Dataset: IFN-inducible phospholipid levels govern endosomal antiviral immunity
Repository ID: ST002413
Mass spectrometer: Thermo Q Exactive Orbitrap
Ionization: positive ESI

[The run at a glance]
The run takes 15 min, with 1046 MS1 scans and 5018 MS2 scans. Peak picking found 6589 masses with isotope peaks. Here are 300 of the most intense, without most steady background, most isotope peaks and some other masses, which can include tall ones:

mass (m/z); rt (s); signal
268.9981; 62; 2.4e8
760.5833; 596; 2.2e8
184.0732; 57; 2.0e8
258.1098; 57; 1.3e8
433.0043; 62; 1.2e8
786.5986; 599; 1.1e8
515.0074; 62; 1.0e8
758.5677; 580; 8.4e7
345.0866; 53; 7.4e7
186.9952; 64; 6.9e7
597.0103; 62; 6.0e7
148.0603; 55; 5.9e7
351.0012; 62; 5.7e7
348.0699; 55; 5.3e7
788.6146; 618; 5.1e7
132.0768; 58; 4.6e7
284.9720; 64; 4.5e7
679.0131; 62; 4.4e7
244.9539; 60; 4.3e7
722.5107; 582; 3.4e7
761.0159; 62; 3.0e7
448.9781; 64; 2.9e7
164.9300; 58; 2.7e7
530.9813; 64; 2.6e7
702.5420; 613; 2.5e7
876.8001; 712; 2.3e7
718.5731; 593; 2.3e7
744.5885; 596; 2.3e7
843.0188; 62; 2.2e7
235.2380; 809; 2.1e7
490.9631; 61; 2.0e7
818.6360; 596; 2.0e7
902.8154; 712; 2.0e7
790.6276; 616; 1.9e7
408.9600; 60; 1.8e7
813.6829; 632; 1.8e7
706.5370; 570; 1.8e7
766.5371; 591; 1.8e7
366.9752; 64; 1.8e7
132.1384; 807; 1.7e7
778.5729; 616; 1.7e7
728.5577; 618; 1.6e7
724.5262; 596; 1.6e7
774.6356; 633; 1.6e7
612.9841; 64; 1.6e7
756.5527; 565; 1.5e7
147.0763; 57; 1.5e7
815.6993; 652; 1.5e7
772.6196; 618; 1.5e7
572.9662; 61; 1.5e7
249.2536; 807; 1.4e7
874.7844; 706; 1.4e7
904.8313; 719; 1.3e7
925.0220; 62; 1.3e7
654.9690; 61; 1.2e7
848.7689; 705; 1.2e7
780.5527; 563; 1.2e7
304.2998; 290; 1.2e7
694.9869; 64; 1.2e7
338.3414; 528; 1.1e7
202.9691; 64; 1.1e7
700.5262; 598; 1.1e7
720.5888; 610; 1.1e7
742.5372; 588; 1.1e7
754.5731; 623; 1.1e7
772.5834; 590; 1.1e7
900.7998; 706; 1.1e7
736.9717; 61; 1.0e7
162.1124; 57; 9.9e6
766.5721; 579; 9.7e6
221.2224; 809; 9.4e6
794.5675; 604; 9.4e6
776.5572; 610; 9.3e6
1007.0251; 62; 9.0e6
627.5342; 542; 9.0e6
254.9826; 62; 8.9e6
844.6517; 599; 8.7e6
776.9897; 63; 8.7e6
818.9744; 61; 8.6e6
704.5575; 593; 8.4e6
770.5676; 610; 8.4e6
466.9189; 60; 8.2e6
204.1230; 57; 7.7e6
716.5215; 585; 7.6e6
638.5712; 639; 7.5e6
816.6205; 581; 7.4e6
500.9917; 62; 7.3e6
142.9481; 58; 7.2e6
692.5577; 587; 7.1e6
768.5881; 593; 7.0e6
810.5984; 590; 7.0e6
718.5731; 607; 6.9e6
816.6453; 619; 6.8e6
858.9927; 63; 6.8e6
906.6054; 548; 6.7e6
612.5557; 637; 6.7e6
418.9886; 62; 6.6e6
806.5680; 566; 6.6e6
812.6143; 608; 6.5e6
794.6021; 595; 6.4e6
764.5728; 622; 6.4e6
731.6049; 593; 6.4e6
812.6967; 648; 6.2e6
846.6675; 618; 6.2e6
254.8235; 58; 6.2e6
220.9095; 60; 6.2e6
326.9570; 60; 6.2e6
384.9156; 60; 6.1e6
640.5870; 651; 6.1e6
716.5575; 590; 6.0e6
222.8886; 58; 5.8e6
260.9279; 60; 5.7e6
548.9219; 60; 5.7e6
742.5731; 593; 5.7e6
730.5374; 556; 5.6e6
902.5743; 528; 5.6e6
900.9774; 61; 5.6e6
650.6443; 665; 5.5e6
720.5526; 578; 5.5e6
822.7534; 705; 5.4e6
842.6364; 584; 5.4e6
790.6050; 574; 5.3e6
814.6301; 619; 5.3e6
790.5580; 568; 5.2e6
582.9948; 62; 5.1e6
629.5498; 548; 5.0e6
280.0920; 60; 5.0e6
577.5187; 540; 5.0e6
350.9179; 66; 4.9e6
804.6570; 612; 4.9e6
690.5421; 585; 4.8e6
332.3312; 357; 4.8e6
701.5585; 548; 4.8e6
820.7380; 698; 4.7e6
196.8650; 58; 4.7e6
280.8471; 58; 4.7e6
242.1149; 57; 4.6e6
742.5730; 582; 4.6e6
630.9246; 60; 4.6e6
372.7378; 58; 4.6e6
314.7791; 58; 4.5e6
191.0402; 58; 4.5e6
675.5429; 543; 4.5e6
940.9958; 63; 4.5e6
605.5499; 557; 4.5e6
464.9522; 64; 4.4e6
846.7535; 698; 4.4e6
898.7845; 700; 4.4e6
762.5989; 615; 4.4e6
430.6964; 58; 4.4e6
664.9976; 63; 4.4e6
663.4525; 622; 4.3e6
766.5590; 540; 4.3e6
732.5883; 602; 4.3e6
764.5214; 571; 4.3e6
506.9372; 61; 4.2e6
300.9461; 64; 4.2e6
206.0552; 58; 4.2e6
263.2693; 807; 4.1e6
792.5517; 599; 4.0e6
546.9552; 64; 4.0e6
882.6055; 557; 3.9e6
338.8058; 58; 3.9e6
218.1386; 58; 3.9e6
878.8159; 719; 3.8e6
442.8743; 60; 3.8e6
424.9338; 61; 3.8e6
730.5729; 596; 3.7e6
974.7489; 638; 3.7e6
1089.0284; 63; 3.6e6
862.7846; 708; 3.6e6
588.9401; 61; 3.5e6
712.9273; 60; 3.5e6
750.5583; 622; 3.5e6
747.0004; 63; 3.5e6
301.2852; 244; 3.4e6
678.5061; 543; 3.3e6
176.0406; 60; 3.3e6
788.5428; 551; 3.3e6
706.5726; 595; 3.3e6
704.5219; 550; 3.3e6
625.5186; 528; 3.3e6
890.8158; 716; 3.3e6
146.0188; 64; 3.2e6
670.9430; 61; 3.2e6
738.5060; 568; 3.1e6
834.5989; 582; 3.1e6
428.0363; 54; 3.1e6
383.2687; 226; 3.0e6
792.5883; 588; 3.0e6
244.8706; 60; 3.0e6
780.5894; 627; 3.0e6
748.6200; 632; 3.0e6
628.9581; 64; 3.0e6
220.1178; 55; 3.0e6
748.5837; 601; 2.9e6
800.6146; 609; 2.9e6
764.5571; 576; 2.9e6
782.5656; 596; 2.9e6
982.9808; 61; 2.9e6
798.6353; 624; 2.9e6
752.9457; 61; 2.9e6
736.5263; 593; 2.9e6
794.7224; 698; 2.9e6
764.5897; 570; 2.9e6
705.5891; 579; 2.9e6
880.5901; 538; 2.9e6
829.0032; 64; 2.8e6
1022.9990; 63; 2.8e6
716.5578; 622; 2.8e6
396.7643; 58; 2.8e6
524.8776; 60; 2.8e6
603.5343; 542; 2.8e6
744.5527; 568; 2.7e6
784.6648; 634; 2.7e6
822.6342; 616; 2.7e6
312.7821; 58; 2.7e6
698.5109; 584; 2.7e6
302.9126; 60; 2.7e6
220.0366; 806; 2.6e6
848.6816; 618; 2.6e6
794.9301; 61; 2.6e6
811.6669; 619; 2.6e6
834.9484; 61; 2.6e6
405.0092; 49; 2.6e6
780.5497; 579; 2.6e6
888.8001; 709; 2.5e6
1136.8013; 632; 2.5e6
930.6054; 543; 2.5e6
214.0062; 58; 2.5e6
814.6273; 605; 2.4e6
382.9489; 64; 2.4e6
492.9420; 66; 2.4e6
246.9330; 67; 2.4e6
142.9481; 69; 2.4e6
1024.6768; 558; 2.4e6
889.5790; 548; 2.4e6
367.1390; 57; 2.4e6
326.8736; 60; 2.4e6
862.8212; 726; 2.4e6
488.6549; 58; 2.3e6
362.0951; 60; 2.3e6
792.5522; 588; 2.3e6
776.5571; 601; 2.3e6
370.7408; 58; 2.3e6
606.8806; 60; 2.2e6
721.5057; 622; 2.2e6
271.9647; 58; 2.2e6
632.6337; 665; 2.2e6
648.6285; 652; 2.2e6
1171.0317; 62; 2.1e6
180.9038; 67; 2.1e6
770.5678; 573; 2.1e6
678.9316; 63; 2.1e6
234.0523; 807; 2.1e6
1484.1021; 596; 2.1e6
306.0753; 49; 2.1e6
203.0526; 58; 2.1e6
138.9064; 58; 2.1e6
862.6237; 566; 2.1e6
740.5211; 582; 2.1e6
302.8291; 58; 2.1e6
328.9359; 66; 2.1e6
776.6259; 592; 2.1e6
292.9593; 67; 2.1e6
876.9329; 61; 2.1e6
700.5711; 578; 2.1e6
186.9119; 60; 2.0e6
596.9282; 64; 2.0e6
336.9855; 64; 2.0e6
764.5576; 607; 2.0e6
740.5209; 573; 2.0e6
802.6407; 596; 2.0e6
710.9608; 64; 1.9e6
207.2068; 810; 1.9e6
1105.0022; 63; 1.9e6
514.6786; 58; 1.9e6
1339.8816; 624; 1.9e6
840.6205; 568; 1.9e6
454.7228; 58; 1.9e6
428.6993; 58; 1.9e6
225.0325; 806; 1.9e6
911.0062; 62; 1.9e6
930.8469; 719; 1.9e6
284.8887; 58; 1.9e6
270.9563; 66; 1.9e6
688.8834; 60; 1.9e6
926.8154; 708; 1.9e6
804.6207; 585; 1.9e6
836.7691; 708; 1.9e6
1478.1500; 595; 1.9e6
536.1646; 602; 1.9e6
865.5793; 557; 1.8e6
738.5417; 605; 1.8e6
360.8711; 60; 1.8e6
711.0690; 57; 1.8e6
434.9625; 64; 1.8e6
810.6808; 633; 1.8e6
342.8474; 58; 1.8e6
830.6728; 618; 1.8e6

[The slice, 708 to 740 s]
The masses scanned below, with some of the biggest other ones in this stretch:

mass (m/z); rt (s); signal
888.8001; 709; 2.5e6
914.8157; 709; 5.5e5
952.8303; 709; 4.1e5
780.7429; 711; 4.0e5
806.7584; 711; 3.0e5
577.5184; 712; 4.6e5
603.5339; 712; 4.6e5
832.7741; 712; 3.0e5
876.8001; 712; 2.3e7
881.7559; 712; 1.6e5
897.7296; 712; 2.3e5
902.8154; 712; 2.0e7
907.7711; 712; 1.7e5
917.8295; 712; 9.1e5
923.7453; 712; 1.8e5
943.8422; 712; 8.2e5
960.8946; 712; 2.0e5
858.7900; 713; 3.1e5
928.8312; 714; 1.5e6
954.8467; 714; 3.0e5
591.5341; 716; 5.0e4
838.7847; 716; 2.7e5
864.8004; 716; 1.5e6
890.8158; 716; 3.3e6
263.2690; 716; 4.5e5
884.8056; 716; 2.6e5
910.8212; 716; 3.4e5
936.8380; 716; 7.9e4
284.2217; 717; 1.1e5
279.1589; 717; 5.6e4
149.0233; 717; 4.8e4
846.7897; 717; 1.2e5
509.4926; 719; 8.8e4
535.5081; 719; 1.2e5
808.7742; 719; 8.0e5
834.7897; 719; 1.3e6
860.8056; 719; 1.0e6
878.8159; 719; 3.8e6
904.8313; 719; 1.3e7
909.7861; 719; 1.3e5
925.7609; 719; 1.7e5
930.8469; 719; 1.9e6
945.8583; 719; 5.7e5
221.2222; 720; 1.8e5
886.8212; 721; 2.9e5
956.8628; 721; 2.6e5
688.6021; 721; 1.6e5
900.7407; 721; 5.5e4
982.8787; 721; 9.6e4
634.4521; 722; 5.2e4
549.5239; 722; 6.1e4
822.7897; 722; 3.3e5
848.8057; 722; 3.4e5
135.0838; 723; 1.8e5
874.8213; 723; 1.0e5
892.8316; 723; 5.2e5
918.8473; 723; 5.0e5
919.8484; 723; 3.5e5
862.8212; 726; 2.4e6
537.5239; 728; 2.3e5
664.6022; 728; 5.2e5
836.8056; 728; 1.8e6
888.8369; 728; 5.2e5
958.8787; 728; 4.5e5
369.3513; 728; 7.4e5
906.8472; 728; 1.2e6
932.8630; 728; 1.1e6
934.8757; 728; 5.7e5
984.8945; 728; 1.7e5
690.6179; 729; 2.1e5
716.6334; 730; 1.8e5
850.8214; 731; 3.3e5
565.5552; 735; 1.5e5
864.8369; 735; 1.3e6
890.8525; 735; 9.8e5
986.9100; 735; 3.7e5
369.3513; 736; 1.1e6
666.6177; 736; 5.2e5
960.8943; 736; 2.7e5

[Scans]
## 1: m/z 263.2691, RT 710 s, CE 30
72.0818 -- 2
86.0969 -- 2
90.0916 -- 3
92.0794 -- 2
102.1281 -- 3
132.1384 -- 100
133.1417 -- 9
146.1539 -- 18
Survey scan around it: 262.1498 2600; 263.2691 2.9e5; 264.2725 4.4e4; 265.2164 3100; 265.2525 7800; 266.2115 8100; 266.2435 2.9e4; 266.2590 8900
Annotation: C14H35N2O2+; most likely C7H17NO as [2M+H]+. No structure assigned. Estimated probability 0.71. Likely class: Organonitrogen compounds. Another ion of the same compound would help confirm this.
Annotated peaks:
- 146.1539 C8H20NO+
- 132.1384 C7H18NO+

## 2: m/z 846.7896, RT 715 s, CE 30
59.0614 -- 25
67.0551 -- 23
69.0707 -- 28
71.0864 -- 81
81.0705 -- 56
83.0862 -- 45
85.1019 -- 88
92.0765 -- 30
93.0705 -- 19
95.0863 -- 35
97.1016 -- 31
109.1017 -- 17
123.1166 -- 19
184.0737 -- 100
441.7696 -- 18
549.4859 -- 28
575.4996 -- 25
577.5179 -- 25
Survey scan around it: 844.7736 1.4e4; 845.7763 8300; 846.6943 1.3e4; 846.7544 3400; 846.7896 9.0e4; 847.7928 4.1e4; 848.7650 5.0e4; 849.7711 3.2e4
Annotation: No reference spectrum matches. No formula scored well. Low-mass fragments fit 123.1166 C9H15+, 109.1017 C8H13+, 97.1016 C7H13+, 95.0863 C7H11+, 93.0705 C7H9+, 85.1019 C6H13+, 83.0862 C6H11+, 81.0705 C6H9+, 71.0864 C5H11+, 69.0707 C5H9+, 67.0551 C5H7+.

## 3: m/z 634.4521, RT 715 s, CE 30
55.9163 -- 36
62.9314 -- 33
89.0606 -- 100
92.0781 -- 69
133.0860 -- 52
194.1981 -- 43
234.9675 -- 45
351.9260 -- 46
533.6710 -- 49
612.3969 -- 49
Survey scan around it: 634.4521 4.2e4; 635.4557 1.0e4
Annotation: Tentatively Nonoxynol-9, CCCCCCCCCc1ccc(OCCOCCOCCOCCOCCOCCOCCOCCOCCO)cc1 (C33H60O10, [M+NH4]+). Much of the strong signal is not assigned to this ion.

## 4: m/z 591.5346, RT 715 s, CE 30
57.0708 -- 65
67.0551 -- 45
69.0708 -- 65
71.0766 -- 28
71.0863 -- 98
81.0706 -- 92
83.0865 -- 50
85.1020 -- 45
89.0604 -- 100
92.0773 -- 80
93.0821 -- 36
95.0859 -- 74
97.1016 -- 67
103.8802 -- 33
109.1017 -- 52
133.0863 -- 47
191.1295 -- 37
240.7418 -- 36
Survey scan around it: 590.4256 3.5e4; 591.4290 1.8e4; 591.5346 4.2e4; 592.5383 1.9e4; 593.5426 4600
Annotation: Tentative composition C38H71O4+. Estimated probability 0.80.
Annotated peaks:
- 191.1295 C9H19O4+
- 109.1017 C8H13+
- 97.1016 C7H13+
- 95.0859 C7H11+
- 85.1020 C6H13+
- 83.0865 C6H11+
- 81.0706 C6H9+
- 71.0863 C5H11+
- 69.0708 C5H9+
- 67.0551 C5H7+
- 57.0708 C4H9+

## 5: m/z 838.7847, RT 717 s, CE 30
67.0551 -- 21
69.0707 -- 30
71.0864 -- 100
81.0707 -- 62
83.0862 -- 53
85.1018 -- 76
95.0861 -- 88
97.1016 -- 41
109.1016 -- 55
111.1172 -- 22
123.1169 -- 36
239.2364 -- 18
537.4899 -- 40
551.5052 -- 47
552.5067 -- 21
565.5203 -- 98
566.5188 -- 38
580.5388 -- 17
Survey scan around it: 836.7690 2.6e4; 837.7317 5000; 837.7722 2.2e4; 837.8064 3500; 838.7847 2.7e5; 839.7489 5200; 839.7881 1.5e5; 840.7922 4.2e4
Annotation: Composition C52H104NO6+; not identified further. Estimated probability 0.99. Likely class: Glycerolipids.
Annotated peaks:
- 566.5188 C35H68NO4+
- 565.5203 C36H69O4+
- 551.5052 C35H67O4+
- 537.4899 C34H65O4+
- 123.1169 C9H15+
- 111.1172 C8H15+
- 109.1016 C8H13+
- 97.1016 C7H13+
- 95.0861 C7H11+
- 85.1018 C6H13+
- 83.0862 C6H11+
- 81.0707 C6H9+
- 71.0864 C5H11+
- 69.0707 C5H9+
- 67.0551 C5H7+

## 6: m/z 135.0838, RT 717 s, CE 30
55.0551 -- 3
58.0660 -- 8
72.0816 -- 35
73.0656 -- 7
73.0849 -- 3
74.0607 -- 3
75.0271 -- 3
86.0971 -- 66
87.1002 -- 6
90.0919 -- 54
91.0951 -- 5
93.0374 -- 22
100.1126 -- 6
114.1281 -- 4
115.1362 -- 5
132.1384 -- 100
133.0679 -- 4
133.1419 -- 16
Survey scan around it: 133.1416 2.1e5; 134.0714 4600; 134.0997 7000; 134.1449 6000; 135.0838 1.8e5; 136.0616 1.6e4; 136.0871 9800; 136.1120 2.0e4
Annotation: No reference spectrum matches. No formula scored well. Neutral losses: C3H6 to 93.0374. Low-mass fragments fit 73.0656 C4H9O+, 72.0816 C4H10N+, 58.0660 C3H8N+.

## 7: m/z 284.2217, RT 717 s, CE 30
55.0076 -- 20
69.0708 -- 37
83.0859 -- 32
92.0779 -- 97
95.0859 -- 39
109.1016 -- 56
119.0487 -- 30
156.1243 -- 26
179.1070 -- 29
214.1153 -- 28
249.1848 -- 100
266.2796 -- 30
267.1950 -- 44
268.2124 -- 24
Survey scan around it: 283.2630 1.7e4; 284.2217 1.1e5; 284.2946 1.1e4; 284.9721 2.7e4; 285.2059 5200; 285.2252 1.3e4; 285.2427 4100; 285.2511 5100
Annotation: Tentative composition C16H30NO3+.

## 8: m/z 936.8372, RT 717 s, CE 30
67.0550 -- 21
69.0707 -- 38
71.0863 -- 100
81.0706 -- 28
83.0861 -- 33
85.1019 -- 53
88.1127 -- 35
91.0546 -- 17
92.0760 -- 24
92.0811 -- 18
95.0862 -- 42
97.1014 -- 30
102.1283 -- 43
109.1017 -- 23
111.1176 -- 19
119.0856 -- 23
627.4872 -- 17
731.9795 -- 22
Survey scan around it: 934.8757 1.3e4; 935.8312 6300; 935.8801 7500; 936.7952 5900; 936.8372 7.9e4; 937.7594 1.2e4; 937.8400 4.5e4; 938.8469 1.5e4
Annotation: Tentative composition C61H110NO5+. Estimated probability 0.74.
Annotated peaks:
- 627.4872 C39H65NO5+•
- 119.0856 C9H11+
- 111.1176 C8H15+
- 109.1017 C8H13+
- 97.1014 C7H13+
- 95.0862 C7H11+
- 91.0546 C7H7+
- 85.1019 C6H13+
- 83.0861 C6H11+
- 81.0706 C6H9+
- 71.0863 C5H11+
- 69.0707 C5H9+
- 67.0550 C5H7+

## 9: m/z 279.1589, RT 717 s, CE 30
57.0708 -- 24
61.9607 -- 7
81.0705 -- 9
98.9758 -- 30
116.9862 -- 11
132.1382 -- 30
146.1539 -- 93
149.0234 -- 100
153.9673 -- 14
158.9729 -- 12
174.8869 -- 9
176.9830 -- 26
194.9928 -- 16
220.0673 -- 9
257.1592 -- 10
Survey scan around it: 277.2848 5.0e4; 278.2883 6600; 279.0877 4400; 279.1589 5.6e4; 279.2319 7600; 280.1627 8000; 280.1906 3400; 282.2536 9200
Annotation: [M+H]+ of C16H22O4; a weak lead is Dibutyl phthalate, CCCCOC(=O)c1ccccc1C(=O)OCCCC or something close to it. Much of the strong signal is not assigned to this ion.

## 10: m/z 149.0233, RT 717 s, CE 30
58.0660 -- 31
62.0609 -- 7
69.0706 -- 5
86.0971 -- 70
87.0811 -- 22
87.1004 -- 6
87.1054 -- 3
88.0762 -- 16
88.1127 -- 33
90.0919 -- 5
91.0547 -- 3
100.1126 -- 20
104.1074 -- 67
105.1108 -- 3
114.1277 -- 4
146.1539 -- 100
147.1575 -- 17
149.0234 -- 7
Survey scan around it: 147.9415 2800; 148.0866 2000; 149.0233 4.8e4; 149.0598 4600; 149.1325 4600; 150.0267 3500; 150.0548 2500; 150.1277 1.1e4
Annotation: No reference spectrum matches. No formula scored well.

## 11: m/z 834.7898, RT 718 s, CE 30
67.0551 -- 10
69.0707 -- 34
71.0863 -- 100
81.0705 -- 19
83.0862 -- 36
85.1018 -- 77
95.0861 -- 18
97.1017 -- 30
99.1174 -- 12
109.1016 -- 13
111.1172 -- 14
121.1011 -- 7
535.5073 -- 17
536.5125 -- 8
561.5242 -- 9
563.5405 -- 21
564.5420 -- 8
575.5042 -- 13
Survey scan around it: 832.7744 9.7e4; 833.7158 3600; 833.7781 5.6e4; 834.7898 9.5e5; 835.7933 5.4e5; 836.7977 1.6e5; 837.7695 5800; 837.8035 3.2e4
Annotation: C53H104NO5+; most likely C53H100O5 as [M+NH4]+. No structure assigned. Estimated probability 0.97. Likely class: Glycerolipids.
Annotated peaks:
- 563.5405 C37H71O3+
- 561.5242 C37H69O3+
- 121.1011 C9H13+
- 111.1172 C8H15+
- 109.1016 C8H13+
- 99.1174 C7H15+
- 97.1017 C7H13+
- 95.0861 C7H11+
- 85.1018 C6H13+
- 83.0862 C6H11+
- 81.0705 C6H9+
- 71.0863 C5H11+
- 69.0707 C5H9+
- 67.0551 C5H7+

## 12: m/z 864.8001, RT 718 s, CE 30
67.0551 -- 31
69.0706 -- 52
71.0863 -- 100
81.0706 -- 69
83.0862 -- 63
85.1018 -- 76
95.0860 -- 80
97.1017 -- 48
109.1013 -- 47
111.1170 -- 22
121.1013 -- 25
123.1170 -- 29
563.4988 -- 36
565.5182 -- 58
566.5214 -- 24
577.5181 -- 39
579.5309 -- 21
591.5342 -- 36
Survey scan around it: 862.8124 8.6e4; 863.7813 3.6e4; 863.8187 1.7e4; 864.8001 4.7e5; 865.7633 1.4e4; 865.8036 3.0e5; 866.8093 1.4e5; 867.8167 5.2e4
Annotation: Composition C54H106NO6+; not identified further. Estimated probability 0.98. Likely class: Glycerolipids.
Annotated peaks:
- 123.1170 C9H15+
- 121.1013 C9H13+
- 111.1170 C8H15+
- 109.1013 C8H13+
- 97.1017 C7H13+
- 95.0860 C7H11+
- 85.1018 C6H13+
- 83.0862 C6H11+
- 81.0706 C6H9+
- 71.0863 C5H11+
- 69.0706 C5H9+
- 67.0551 C5H7+

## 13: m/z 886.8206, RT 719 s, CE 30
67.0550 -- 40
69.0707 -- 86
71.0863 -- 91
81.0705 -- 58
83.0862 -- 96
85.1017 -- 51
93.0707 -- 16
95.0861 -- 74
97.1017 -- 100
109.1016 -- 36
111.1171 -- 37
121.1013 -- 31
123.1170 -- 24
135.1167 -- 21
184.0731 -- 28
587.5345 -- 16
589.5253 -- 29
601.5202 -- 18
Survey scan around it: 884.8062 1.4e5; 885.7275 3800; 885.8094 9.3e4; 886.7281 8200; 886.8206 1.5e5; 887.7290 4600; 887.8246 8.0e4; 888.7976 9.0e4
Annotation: C57H108NO5+; most likely C57H104O5 as [M+NH4]+. No structure assigned. Estimated probability 0.84.
Annotated peaks:
- 601.5202 C39H69O4+
- 135.1167 C10H15+
- 123.1170 C9H15+
- 121.1013 C9H13+
- 111.1171 C8H15+
- 109.1016 C8H13+
- 97.1017 C7H13+
- 95.0861 C7H11+
- 93.0707 C7H9+
- 85.1017 C6H13+
- 83.0862 C6H11+
- 81.0705 C6H9+
- 71.0863 C5H11+
- 69.0707 C5H9+
- 67.0550 C5H7+

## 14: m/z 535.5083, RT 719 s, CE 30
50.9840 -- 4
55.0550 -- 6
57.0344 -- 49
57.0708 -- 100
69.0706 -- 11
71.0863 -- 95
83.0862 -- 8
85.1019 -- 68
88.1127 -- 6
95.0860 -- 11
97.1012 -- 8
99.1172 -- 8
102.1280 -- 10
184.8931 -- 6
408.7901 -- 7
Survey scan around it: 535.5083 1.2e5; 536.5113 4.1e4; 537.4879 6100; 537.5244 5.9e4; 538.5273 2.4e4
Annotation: Precursor ion composition C35H67O3+; no structure assigned.
Annotated peaks:
- 99.1172 C7H15+
- 97.1012 C7H13+
- 95.0860 C7H11+
- 85.1019 C6H13+
- 83.0862 C6H11+
- 71.0863 C5H11+
- 69.0706 C5H9+
- 57.0708 C4H9+
- 57.0344 C3H5O+
- 55.0550 C4H7+

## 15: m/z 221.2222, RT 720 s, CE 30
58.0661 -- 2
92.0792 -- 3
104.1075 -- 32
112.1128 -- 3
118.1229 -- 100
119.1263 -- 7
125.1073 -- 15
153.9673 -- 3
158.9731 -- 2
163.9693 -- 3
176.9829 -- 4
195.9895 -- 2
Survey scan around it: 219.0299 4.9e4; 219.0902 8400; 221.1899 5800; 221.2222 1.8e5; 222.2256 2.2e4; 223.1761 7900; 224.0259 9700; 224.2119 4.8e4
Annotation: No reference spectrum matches. No formula scored well. Low-mass fragments fit 118.1229 C6H16NO+, 104.1075 C5H14NO+. Often a marker: 104.1075 (choline); isomers are possible.

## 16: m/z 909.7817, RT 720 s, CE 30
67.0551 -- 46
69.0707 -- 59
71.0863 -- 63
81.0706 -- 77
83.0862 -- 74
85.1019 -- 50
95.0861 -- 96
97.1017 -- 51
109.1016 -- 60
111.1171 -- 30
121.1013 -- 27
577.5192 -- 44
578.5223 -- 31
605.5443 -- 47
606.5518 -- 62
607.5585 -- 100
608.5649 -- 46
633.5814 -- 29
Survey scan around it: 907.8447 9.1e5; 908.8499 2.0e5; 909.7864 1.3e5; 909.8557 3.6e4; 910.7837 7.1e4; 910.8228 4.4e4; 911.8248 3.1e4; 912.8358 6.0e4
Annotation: Tentative composition C57H106NaO6+. Estimated probability 0.67.
Annotated peaks:
- 121.1013 C9H13+
- 111.1171 C8H15+
- 109.1016 C8H13+
- 97.1017 C7H13+
- 95.0861 C7H11+
- 85.1019 C6H13+
- 83.0862 C6H11+
- 81.0706 C6H9+
- 71.0863 C5H11+
- 69.0707 C5H9+
- 67.0551 C5H7+

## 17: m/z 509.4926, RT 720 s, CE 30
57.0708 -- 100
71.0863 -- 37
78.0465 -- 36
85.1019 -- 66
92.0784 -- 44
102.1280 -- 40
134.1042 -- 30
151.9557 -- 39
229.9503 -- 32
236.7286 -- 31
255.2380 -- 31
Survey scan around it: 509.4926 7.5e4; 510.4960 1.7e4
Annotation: A weak lead: MG 30:0, C33H66O4, [M+H-H2O]+. Much of the strong signal is not assigned to this ion.

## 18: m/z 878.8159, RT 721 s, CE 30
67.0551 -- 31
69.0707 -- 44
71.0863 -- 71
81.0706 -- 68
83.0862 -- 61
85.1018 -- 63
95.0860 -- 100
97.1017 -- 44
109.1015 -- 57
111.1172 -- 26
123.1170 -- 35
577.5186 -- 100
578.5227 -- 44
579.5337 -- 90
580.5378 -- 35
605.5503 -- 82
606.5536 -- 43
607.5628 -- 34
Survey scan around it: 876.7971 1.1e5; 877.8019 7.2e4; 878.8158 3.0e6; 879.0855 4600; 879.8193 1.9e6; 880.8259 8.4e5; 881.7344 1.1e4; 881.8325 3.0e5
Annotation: Level 3: TG 52:1 | C55H104O6 | [M+NH4]+. Sum composition; the individual chains are not resolved.
Annotated peaks:
- 605.5503 C39H73O4+
- 123.1170 C9H15+
- 111.1172 C8H15+
- 109.1015 C8H13+
- 97.1017 C7H13+
- 95.0860 C7H11+
- 85.1018 C6H13+
- 83.0862 C6H11+
- 81.0706 C6H9+
- 71.0863 C5H11+
- 69.0707 C5H9+
- 67.0551 C5H7+

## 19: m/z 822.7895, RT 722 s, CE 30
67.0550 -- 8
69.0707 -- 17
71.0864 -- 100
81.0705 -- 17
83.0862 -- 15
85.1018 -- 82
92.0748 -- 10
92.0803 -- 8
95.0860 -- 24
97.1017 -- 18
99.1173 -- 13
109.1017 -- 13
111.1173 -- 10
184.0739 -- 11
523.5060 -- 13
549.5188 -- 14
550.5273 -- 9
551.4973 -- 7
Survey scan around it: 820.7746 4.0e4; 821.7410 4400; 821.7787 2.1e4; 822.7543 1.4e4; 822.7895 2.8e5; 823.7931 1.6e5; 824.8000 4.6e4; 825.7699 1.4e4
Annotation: Tentative composition C52H104NO5+.
Annotated peaks:
- 111.1173 C8H15+
- 109.1017 C8H13+
- 99.1173 C7H15+
- 97.1017 C7H13+
- 95.0860 C7H11+
- 85.1018 C6H13+
- 83.0862 C6H11+
- 81.0705 C6H9+
- 71.0864 C5H11+
- 69.0707 C5H9+
- 67.0550 C5H7+

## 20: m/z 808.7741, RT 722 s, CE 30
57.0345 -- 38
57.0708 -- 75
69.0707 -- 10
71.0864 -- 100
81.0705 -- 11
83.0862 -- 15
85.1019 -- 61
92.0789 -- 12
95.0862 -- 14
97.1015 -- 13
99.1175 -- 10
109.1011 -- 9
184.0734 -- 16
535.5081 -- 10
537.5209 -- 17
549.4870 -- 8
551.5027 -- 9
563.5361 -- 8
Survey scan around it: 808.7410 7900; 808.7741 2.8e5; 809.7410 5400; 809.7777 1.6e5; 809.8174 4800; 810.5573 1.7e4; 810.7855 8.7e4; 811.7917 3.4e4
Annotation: C51H102NO5+; most likely C51H98O5 as [M+NH4]+. No structure assigned. Estimated probability 0.95.
Annotated peaks:
- 109.1011 C8H13+
- 99.1175 C7H15+
- 97.1015 C7H13+
- 95.0862 C7H11+
- 85.1019 C6H13+
- 83.0862 C6H11+
- 81.0705 C6H9+
- 71.0864 C5H11+
- 69.0707 C5H9+
- 57.0708 C4H9+
- 57.0345 C3H5O+

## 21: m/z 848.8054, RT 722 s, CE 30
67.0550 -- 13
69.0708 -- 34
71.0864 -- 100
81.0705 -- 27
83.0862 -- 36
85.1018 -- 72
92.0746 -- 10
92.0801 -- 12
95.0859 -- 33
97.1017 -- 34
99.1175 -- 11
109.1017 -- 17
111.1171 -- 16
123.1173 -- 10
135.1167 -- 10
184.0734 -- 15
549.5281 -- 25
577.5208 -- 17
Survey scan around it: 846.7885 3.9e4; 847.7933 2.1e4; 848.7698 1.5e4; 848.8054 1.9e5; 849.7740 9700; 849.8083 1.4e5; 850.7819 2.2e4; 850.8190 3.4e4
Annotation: Tentative composition C54H106NO5+. Another ion of the same compound would help confirm this. Estimated probability 0.80.
Annotated peaks:
- 577.5208 C37H69O4+
- 549.5281 C36H69O3+
- 135.1167 C10H15+
- 123.1173 C9H15+
- 111.1171 C8H15+
- 109.1017 C8H13+
- 99.1175 C7H15+
- 97.1017 C7H13+
- 95.0859 C7H11+
- 85.1018 C6H13+
- 83.0862 C6H11+
- 81.0705 C6H9+
- 71.0864 C5H11+
- 69.0708 C5H9+
- 67.0550 C5H7+

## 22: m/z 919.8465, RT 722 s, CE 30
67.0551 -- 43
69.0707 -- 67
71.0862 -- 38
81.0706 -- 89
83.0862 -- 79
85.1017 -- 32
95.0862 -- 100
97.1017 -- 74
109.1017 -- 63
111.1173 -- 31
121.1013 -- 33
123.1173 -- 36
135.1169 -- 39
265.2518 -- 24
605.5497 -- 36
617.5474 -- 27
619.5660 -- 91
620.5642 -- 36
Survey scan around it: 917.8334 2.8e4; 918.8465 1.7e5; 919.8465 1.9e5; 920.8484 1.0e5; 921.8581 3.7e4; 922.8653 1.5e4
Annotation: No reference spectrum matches. No formula scored well. Low-mass fragments fit 135.1169 C10H15+, 123.1173 C9H15+, 121.1013 C9H13+, 111.1173 C8H15+, 109.1017 C8H13+, 97.1017 C7H13+, 95.0862 C7H11+, 85.1017 C6H13+, 83.0862 C6H11+, 81.0706 C6H9+, 71.0862 C5H11+, 69.0707 C5H9+, 67.0551 C5H7+.

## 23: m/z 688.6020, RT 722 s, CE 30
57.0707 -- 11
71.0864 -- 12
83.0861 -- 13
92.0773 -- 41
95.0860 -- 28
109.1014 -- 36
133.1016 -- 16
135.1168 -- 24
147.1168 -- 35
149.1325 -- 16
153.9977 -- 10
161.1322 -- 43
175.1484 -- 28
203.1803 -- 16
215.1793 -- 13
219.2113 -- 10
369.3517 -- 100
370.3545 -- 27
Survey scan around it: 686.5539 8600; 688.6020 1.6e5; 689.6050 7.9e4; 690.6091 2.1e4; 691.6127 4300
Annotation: [M+NH4]+ of CE 20:5, C47H74O2 (rule-based lipid annotation). The chain is known only by its carbons and double bonds.
Annotated peaks:
- 369.3517 C27H45+
- 219.2113 C16H27+
- 215.1793 C16H23+
- 203.1803 C15H23+
- 175.1484 C13H19+
- 161.1322 C12H17+
- 149.1325 C11H17+
- 147.1168 C11H15+
- 135.1168 C10H15+
- 133.1016 C10H13+
- 109.1014 C8H13+
- 95.0860 C7H11+
- 83.0861 C6H11+
- 71.0864 C5H11+
- 57.0707 C4H9+

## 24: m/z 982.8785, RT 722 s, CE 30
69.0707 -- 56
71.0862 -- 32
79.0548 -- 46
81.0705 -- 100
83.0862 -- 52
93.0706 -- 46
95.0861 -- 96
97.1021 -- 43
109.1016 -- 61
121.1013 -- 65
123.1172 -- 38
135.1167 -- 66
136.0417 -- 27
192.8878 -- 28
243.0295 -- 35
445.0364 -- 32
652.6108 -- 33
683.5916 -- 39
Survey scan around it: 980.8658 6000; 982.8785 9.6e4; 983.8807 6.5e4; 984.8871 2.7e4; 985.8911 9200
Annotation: C63H116NO6+; most likely C63H112O6 as [M+NH4]+. No structure assigned. Estimated probability 1.00. Likely class: Glycerolipids.
Annotated peaks:
- 135.1167 C10H15+
- 123.1172 C9H15+
- 121.1013 C9H13+
- 109.1016 C8H13+
- 97.1021 C7H13+
- 95.0861 C7H11+
- 93.0706 C7H9+
- 83.0862 C6H11+
- 81.0705 C6H9+
- 79.0548 C6H7+
- 71.0862 C5H11+
- 69.0707 C5H9+

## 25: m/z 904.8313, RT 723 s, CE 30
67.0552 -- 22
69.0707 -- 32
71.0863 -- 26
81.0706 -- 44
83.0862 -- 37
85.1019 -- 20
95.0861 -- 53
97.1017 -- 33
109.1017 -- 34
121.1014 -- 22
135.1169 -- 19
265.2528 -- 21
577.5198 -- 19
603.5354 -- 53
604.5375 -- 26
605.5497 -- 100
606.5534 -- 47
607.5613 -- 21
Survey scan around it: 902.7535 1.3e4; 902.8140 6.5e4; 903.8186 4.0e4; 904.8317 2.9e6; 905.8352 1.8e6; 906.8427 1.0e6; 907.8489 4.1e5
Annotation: Appears at about the same time as scan 16, and the two masses fit one molecule, C57H106O6, as [M+Na]+ there and [M+NH4]+ here. Level 3: TG 54:2 | C57H106O6 | [M+NH4]+.
Annotated peaks:
- 603.5354 C39H71O4+
- 577.5198 C37H69O4+
- 265.2528 C18H33O+
- 135.1169 C10H15+
- 121.1014 C9H13+
- 109.1017 C8H13+
- 97.1017 C7H13+
- 95.0861 C7H11+
- 85.1019 C6H13+
- 83.0862 C6H11+
- 81.0706 C6H9+
- 71.0863 C5H11+
- 69.0707 C5H9+
- 67.0552 C5H7+

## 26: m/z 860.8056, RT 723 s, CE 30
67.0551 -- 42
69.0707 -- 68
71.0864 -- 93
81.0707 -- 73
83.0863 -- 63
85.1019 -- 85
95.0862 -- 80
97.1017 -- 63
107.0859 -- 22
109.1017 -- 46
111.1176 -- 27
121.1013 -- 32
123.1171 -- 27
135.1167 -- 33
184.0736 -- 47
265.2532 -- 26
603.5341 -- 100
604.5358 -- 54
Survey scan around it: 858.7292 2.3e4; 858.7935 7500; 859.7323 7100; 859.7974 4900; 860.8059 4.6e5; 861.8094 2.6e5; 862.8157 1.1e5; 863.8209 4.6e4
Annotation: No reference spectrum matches. No formula scored well. Low-mass fragments fit 135.1167 C10H15+, 123.1171 C9H15+, 121.1013 C9H13+, 111.1176 C8H15+, 109.1017 C8H13+, 107.0859 C8H11+, 97.1017 C7H13+, 95.0862 C7H11+, 85.1019 C6H13+, 83.0863 C6H11+, 81.0707 C6H9+, 71.0864 C5H11+, 69.0707 C5H9+, 67.0551 C5H7+.

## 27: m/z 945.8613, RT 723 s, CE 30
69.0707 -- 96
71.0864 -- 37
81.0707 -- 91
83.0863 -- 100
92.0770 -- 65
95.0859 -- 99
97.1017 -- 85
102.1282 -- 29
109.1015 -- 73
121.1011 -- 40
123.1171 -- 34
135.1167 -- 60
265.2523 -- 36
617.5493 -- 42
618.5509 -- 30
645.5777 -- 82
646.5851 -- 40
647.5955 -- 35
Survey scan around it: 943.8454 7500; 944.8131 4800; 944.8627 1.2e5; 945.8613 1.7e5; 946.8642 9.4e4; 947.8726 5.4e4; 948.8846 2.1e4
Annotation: Tentative composition C59H113N2O6+. Another ion of the same compound would help confirm this. Estimated probability 0.72.
Annotated peaks:
- 647.5955 C37H79N2O6+
- 645.5777 C37H77N2O6+
- 618.5509 C39H72NO4+
- 617.5493 C35H73N2O6+
- 135.1167 C10H15+
- 123.1171 C9H15+
- 121.1011 C9H13+
- 109.1015 C8H13+
- 102.1282 C6H16N+
- 97.1017 C7H13+
- 95.0859 C7H11+
- 83.0863 C6H11+
- 81.0707 C6H9+
- 71.0864 C5H11+
- 69.0707 C5H9+

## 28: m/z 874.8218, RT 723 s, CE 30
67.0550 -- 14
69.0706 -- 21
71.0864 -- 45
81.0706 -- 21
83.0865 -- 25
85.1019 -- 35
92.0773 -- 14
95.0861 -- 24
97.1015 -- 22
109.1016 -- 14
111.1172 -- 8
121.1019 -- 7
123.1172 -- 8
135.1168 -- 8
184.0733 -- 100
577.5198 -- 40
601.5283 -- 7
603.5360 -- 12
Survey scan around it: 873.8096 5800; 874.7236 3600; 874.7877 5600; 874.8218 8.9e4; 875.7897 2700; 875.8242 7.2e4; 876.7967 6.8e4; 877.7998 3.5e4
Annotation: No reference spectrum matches. No formula scored well. Low-mass fragments fit 135.1168 C10H15+, 123.1172 C9H15+, 121.1019 C9H13+, 111.1172 C8H15+, 109.1016 C8H13+, 97.1015 C7H13+, 95.0861 C7H11+, 85.1019 C6H13+, 83.0865 C6H11+, 81.0706 C6H9+, 71.0864 C5H11+, 69.0706 C5H9+, 67.0550 C5H7+.

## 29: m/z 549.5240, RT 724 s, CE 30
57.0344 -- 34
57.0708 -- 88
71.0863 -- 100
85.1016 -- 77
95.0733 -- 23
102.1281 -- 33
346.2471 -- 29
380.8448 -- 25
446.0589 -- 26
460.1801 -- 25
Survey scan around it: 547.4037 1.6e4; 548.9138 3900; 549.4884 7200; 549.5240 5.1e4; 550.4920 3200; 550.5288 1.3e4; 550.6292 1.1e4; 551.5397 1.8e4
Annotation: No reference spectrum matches. No formula scored well. Low-mass fragments fit 102.1281 C6H16N+, 85.1016 C6H13+, 71.0863 C5H11+, 57.0708 C4H9+, 57.0344 C3H5O+.

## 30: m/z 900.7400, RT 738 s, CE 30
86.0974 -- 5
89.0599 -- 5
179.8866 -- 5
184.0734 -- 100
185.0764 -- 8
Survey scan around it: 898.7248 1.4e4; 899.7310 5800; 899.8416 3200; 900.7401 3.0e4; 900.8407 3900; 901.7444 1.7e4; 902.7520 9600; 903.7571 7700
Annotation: phosphatidylcholine; PC 44:1; C52H102NO8P; [M+H]+. Sum composition; the individual chains are not resolved.
Annotated peaks:
- 184.0734 C5H15NO4P+
- 86.0974 C5H12N+

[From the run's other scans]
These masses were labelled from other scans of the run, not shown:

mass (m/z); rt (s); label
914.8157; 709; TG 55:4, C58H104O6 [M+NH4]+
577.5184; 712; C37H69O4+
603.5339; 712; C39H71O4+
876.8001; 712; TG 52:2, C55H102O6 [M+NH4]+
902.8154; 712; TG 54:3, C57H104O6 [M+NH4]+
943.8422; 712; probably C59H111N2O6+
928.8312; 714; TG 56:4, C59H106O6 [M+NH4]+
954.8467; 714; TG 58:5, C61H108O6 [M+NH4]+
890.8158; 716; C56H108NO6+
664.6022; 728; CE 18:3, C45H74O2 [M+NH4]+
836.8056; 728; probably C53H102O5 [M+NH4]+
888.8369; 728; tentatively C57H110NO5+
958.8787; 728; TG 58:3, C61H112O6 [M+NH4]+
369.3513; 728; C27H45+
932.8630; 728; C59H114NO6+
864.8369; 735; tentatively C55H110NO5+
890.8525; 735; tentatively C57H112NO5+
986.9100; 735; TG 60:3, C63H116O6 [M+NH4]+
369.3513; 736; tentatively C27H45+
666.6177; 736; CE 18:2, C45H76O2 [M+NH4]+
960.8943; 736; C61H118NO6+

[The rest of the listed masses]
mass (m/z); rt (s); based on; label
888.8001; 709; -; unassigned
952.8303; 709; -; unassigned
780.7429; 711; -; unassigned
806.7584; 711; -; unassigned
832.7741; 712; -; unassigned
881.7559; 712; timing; probably [M+Na]+ of the molecule that gives 876.8001 (TG 52:2)
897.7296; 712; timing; probably [M+K]+ of the molecule that gives 876.8001 (TG 52:2)
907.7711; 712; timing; probably [M+Na]+ of the molecule that gives 902.8154 (TG 54:3)
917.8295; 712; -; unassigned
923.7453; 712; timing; probably [M+K]+ of the molecule that gives 902.8154 (TG 54:3)
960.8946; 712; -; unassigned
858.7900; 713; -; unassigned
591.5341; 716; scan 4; tentatively C38H71O4+
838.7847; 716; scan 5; C52H104NO6+
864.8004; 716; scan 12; C54H106NO6+
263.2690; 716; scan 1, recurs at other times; probably C7H17NO [2M+H]+ (perhaps background, or a peak's tail)
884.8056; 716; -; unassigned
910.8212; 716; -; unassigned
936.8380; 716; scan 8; tentatively C61H110NO5+
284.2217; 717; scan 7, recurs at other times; tentatively C16H30NO3+ (perhaps background, or a peak's tail)
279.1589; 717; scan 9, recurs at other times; tentatively Dibutyl phthalate or an isomer, C16H22O4 [M+H]+ (the spectrum may be mixed), usually a lab contaminant (perhaps background, or a peak's tail)
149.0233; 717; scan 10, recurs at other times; unassigned (perhaps background, or a peak's tail)
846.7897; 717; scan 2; unassigned
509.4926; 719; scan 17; tentatively MG 30:0, C33H66O4 [M+H-H2O]+ (the spectrum may be mixed)
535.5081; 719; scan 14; C35H67O3+
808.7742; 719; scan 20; probably C51H98O5 [M+NH4]+
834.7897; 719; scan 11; probably C53H100O5 [M+NH4]+
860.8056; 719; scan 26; unassigned
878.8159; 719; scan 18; TG 52:1, C55H104O6 [M+NH4]+
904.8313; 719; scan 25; TG 54:2, C57H106O6 [M+NH4]+
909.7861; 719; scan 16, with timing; probably [M+Na]+ of the molecule that gives 904.8313 (TG 54:2)
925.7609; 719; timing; probably [M+K]+ of the molecule that gives 904.8313 (TG 54:2)
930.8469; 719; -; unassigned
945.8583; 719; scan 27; tentatively C59H113N2O6+
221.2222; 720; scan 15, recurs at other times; unassigned (perhaps background, or a peak's tail)
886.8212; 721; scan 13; probably C57H104O5 [M+NH4]+
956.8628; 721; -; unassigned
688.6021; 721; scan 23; CE 20:5, C47H74O2 [M+NH4]+
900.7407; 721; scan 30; PC 44:1, C52H102NO8P [M+H]+
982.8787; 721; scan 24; probably C63H112O6 [M+NH4]+
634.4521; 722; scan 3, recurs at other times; tentatively Nonoxynol-9, C33H60O10 [M+NH4]+ (the spectrum may be mixed), usually a lab contaminant (perhaps background, or a peak's tail)
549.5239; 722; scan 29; unassigned
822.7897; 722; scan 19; tentatively C52H104NO5+
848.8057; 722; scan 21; tentatively C54H106NO5+
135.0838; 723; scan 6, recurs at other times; unassigned (perhaps background, or a peak's tail)
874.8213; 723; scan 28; unassigned
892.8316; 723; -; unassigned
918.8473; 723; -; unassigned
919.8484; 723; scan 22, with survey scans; probably an isotope peak of 918.8473
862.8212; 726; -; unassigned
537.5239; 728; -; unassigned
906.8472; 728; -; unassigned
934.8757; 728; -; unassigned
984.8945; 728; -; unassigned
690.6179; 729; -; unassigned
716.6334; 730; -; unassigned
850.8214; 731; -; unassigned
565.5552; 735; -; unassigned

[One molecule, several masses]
- At 712 s, 3 masses probably come from one molecule, TG 52:2 (C55H102O6): 876.8001 [M+NH4]+, 881.7559 [M+Na]+ and 897.7296 [M+K]+.
- At 712 s, 3 masses probably come from one molecule, TG 54:3 (C57H104O6): 902.8154 [M+NH4]+, 907.7711 [M+Na]+ and 923.7453 [M+K]+.
- At 719 s, 3 masses probably come from one molecule, TG 54:2 (C57H106O6): 904.8313 [M+NH4]+, 909.7861 [M+Na]+ and 925.7609 [M+K]+.